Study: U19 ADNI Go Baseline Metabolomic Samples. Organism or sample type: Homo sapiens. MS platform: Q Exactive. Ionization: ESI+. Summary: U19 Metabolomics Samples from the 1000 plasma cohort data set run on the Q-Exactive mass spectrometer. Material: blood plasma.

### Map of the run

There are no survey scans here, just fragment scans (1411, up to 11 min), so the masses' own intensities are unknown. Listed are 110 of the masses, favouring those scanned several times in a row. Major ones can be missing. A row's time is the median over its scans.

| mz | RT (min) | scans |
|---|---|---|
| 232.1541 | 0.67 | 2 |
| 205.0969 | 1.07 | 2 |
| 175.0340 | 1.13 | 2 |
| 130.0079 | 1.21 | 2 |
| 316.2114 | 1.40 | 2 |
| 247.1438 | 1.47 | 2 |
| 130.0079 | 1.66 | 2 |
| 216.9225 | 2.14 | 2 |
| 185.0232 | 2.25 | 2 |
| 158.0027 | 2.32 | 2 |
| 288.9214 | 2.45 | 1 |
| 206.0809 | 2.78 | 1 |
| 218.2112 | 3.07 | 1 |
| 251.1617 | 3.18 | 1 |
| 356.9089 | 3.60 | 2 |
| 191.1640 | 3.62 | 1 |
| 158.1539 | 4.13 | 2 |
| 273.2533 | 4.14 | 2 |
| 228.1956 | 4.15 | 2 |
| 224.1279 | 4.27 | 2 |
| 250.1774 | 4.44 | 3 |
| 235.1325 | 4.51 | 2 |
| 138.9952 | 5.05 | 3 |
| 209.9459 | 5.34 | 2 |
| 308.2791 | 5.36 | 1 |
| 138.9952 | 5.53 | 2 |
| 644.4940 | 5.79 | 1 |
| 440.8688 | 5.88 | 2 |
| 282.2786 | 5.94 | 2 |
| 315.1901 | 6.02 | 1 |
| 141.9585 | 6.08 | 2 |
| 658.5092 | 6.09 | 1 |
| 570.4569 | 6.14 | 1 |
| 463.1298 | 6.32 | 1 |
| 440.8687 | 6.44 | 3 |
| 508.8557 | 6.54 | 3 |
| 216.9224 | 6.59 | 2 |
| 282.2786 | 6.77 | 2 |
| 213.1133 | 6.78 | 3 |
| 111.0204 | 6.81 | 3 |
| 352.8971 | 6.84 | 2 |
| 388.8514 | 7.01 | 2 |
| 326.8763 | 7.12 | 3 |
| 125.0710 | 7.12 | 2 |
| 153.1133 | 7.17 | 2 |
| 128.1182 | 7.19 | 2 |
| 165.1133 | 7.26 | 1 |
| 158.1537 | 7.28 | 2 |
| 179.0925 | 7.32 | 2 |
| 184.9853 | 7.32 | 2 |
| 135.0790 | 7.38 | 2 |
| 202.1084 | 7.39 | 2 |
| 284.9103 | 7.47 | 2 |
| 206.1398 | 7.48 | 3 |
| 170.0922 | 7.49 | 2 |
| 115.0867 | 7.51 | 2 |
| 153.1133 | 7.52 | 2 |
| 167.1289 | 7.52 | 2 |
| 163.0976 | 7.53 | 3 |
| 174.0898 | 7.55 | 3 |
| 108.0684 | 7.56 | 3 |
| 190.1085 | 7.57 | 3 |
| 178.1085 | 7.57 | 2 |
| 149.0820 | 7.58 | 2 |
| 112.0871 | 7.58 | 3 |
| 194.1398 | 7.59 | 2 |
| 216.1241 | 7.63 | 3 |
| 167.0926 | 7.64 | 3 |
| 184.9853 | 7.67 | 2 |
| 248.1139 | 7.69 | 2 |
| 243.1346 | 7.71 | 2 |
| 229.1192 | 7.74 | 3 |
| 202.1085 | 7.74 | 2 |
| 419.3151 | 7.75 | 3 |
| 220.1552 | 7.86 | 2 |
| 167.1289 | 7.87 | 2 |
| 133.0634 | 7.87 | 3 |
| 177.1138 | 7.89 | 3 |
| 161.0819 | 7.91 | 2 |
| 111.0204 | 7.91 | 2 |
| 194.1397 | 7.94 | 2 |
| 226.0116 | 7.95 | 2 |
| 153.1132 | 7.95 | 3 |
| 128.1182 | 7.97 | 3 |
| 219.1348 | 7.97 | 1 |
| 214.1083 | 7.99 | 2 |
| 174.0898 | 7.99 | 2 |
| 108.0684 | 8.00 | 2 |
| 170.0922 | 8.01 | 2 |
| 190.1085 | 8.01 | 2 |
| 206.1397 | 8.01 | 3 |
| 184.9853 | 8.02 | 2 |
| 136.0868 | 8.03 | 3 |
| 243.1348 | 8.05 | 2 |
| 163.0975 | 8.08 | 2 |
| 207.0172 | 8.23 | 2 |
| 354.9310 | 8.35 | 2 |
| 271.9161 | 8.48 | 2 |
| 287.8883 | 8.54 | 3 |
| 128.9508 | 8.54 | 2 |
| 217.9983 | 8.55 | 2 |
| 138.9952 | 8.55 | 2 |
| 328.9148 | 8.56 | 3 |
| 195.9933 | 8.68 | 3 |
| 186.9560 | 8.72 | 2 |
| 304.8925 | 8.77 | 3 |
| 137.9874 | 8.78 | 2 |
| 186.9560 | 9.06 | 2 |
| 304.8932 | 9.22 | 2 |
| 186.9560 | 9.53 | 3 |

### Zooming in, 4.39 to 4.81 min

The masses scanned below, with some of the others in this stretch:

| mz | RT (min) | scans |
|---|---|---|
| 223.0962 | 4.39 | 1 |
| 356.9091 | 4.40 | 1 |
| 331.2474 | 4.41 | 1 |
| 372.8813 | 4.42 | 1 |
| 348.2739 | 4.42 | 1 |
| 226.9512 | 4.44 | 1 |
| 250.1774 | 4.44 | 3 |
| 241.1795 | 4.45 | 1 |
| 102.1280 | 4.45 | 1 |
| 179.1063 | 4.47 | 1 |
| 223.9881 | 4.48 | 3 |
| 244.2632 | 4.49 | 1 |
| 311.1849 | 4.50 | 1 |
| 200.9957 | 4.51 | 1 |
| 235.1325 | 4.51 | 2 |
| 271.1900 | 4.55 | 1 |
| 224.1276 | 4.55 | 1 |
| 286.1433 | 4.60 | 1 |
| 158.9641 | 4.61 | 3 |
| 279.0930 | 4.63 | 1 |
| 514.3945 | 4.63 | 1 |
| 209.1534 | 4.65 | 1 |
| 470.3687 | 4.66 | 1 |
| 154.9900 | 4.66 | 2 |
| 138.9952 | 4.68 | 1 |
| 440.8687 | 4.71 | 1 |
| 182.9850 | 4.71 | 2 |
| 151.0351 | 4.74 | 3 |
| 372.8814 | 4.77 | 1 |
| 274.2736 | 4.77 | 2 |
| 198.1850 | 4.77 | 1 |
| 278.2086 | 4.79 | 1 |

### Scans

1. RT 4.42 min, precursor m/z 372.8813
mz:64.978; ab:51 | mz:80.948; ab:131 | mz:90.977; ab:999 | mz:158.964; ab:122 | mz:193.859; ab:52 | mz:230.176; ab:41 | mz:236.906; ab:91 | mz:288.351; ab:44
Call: Likely inorganic or metal-containing ion. Confidence 0.80.

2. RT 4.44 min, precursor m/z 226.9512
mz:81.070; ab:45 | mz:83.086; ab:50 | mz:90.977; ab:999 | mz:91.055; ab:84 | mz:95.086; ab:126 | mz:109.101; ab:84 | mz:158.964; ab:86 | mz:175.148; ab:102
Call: Likely salt cluster ion. Confidence 0.97.

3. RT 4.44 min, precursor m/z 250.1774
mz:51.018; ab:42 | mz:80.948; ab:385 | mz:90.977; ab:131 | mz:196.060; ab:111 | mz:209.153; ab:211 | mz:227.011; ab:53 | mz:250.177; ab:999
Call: The ion is C13H25NNaO2+. This ion alone may not settle the call.

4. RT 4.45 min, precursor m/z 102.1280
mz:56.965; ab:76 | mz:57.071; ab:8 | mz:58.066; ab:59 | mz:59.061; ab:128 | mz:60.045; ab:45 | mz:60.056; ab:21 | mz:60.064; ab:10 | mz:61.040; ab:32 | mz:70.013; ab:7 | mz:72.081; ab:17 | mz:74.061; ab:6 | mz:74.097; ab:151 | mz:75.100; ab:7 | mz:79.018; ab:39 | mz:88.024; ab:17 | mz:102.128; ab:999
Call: Tentatively Triethylamine, CCN(CC)CC (C6H15N, [M+H]+).

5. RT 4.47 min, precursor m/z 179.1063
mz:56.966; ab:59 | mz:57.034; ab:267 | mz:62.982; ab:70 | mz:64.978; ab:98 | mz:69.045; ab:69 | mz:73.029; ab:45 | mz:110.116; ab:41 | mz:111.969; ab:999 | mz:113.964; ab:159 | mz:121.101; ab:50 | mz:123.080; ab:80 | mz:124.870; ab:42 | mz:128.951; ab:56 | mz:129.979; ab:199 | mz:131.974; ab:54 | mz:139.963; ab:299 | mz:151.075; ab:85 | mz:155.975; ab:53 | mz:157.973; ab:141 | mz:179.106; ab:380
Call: The ion is C11H15O2+. A better scan would help confirm this. Much of the strong signal is not assigned to this ion.

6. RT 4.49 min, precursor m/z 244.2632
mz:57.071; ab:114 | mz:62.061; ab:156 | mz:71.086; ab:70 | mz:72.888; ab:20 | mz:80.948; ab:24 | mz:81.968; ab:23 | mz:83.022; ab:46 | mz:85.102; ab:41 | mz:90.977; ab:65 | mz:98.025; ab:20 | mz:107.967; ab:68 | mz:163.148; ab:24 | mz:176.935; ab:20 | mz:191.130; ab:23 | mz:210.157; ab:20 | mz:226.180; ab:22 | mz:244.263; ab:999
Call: Likely formula C15H33NO ([M+H]+, ion C15H34NO+). A better scan would help confirm this. Confidence 0.76.
Annotated peaks:
  57.071 C4H9+
  62.061 C2H8NO+
  71.086 C5H11+
  85.102 C6H13+
  244.263 C15H34NO+ (precursor)
Possible structures for C15H33NO [M+H]+ (probability):
  laurixamine, CCCCCCCCCCCCOCCCN 0.33
  N-(2-methoxyethyl)dodecan-1-amine, CCCCCCCCCCCCNCCOC 0.03
  not listed 0.64

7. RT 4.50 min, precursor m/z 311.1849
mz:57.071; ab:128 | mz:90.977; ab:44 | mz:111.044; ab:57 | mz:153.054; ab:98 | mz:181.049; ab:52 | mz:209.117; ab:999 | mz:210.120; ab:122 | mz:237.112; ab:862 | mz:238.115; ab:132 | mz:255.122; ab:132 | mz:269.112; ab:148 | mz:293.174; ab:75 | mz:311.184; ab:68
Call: Likely formula C17H26O5 ([M+H]+, ion C17H27O5+). Confidence 0.81.
Annotated peaks:
  57.071 C4H9+
  111.044 C6H7O2+
  153.054 C8H9O3+
  181.049 C9H9O4+
  209.117 C12H17O3+
  237.112 C13H17O4+ loss of C4H10O
  255.122 C13H19O5+ loss of C4H8
  293.174 C17H25O4+ loss of H2O
  311.184 C17H27O5+ (precursor)

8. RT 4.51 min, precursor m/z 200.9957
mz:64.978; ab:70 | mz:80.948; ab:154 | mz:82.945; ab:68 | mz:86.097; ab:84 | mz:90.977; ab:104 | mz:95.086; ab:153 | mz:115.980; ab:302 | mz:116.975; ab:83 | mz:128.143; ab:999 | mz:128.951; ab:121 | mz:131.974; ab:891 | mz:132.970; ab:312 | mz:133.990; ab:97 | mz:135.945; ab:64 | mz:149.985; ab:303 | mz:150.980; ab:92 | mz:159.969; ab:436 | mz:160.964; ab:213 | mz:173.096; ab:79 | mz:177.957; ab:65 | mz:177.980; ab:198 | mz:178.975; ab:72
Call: Likely inorganic or metal-containing ion. Confidence 0.80.

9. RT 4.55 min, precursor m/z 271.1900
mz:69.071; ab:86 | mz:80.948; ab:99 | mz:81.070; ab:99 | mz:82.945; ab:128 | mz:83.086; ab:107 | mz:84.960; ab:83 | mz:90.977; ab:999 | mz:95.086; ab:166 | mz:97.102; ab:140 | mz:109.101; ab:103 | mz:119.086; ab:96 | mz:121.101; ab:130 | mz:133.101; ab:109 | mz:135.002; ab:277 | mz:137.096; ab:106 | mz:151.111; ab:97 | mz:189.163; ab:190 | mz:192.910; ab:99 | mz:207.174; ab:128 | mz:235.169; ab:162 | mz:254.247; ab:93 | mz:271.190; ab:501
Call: Likely formula C15H26O4 ([M+H]+, ion C15H27O4+).

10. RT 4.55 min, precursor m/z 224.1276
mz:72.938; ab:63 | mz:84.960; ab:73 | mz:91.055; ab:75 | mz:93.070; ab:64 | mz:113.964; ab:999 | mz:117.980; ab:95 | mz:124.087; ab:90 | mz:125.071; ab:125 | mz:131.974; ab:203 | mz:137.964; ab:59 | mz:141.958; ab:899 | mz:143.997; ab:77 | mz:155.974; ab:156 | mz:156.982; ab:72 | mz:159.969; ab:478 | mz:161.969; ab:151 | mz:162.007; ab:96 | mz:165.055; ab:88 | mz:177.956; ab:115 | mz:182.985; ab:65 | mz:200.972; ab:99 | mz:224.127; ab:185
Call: Best ion formula, uncertain: C12H18NO3+. The call may need more than this one scan. Much of the strong signal is not assigned to this ion.

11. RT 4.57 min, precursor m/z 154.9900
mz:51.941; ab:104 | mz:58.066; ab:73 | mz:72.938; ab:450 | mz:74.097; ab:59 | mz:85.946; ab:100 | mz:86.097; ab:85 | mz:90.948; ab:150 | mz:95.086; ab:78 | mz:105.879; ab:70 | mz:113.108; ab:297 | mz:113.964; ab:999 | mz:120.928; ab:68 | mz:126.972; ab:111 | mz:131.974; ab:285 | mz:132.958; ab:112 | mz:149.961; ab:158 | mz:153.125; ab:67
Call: Likely inorganic or metal-containing ion. Confidence 0.80.

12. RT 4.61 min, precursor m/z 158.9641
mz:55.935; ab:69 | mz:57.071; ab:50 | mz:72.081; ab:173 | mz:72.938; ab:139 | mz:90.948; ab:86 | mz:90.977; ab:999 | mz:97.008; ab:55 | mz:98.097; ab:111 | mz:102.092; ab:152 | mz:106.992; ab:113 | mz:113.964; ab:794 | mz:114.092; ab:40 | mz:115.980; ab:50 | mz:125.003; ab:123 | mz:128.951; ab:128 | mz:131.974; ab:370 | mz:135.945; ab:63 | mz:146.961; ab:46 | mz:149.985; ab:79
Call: Likely salt cluster ion. Confidence 0.80.

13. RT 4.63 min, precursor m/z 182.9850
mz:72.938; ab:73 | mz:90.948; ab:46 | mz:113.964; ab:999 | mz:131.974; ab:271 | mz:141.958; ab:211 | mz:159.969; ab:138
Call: Likely inorganic or metal-containing ion. Confidence 0.80.

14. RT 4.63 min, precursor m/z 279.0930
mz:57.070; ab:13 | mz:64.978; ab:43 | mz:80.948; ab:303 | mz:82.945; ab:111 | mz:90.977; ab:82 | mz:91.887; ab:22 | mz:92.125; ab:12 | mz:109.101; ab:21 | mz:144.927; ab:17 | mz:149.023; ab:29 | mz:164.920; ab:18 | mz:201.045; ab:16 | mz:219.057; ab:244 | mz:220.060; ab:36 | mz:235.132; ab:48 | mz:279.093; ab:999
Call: The ion is C18H16OP+. A better scan would help confirm this.

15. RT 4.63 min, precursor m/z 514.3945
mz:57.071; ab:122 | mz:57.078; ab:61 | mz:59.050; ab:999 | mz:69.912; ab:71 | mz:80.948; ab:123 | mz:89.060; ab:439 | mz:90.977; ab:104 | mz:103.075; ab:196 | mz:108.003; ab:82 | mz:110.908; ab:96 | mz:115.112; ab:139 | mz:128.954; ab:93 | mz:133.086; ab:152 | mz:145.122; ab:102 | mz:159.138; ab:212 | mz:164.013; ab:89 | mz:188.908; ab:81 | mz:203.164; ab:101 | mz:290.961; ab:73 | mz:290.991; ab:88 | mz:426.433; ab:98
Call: Best ion formula, uncertain: C25H56NO9+. Confidence 0.58.
Annotated peaks:
  57.071 C4H9+
  59.050 C3H7O+
  89.060 C4H9O2+
  103.075 C5H11O2+
  115.112 C7H15O+
  133.086 C6H13O3+
  145.122 C8H17O2+
  159.138 C9H19O2+
  203.164 C11H23O3+

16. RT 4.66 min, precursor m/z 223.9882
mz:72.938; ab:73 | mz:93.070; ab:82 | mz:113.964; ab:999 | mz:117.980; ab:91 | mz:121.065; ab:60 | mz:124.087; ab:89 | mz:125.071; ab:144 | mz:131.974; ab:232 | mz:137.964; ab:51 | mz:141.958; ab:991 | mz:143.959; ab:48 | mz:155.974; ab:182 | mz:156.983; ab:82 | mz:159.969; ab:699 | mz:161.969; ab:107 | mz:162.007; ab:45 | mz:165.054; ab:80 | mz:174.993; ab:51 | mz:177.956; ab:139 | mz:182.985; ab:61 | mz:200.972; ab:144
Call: Likely inorganic or metal-containing ion. Confidence 0.80.

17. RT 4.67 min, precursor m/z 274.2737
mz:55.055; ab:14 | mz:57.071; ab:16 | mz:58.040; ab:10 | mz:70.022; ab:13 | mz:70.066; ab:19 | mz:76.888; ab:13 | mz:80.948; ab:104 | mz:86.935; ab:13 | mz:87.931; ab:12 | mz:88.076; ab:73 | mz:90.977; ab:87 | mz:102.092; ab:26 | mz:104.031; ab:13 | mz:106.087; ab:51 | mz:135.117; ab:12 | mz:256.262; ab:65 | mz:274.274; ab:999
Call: The ion is C16H36NO2+.

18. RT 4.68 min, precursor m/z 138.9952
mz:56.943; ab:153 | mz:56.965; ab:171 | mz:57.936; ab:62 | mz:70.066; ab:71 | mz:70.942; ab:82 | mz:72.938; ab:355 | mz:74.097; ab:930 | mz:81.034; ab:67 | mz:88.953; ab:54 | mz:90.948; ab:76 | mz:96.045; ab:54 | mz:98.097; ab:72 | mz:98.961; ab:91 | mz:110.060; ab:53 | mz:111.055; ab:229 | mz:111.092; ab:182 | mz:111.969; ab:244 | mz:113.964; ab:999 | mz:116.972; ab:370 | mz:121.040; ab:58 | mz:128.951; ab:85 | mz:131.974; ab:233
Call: Likely inorganic or metal-containing ion. Confidence 0.80.

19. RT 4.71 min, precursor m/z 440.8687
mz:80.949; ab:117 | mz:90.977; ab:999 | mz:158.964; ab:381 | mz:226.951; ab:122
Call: Likely inorganic or metal-containing ion. Confidence 0.80.

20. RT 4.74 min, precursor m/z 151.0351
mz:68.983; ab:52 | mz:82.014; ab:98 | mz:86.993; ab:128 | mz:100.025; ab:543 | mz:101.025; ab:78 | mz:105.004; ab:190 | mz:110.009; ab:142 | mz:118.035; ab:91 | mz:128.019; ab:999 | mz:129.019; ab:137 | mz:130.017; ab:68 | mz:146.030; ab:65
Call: Likely magnesium adduct ion: MgC5H7N2O2+. Confidence 0.79.

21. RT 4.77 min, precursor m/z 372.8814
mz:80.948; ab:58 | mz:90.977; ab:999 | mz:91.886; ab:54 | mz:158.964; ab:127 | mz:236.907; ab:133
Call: Likely inorganic or metal-containing ion. Confidence 0.80.

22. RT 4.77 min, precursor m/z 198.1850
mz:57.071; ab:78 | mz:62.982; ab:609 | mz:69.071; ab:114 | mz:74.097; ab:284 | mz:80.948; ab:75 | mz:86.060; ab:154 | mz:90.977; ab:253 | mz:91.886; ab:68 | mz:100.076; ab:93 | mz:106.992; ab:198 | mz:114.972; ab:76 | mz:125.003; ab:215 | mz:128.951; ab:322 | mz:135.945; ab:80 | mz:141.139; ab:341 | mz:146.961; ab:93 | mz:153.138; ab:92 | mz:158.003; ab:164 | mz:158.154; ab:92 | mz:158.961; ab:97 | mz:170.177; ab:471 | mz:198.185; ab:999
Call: Best ion formula, uncertain: C12H24NO+. The call may need more than this one scan. Much of the strong signal is not assigned to this ion.

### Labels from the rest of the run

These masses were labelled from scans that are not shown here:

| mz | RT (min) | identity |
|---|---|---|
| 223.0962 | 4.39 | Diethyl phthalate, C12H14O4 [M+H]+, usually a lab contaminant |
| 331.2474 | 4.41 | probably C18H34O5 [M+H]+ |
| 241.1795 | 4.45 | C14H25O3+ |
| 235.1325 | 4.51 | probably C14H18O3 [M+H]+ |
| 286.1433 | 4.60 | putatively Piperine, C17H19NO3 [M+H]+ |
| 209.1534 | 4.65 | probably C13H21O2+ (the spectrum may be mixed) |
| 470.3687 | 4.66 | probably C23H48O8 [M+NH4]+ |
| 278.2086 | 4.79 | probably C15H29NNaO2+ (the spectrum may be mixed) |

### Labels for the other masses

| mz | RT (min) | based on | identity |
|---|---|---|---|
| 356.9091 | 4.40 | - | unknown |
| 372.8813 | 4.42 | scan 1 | probably an inorganic or metal-containing ion |
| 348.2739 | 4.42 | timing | probably [M+NH4]+ of the molecule that gives 331.2474 (C18H34O5) |
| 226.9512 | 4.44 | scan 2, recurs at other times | probably a salt cluster ion (perhaps background, or a peak's tail) |
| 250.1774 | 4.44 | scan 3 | probably C13H25NNaO2+ |
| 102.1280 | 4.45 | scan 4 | tentatively Triethylamine, C6H15N [M+H]+, usually a lab contaminant |
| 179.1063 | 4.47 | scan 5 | probably C11H15O2+ (the spectrum may be mixed) |
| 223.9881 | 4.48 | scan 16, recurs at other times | probably an inorganic or metal-containing ion (perhaps background, or a peak's tail) |
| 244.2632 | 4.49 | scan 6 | probably C15H33NO [M+H]+ |
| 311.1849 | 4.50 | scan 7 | probably C17H26O5 [M+H]+ |
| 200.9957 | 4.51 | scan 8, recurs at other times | probably an inorganic or metal-containing ion (perhaps background, or a peak's tail) |
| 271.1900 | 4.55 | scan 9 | probably C15H26O4 [M+H]+ |
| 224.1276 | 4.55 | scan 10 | tentatively C12H18NO3+ (the spectrum may be mixed) |
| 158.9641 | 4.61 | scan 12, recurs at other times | probably a salt cluster ion (perhaps background, or a peak's tail) |
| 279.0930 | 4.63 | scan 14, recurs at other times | probably C18H16OP+ (perhaps background, or a peak's tail) |
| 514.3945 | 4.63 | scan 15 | tentatively C25H56NO9+ |
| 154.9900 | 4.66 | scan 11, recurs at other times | probably an inorganic or metal-containing ion (perhaps background, or a peak's tail) |
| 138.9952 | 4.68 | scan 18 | probably an inorganic or metal-containing ion |
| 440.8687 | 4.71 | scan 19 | probably an inorganic or metal-containing ion |
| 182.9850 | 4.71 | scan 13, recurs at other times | probably an inorganic or metal-containing ion (perhaps background, or a peak's tail) |
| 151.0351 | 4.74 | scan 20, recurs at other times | probably a magnesium adduct ion (perhaps background, or a peak's tail) |
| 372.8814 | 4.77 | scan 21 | probably an inorganic or metal-containing ion |
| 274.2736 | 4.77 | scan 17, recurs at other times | probably C16H36NO2+ (perhaps background, or a peak's tail) |
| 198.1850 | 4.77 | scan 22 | tentatively C12H24NO+ (the spectrum may be mixed) |

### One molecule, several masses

- At 4.41 min, 2 masses probably come from one molecule, C18H34O5: 331.2474 [M+H]+ and 348.2739 [M+NH4]+.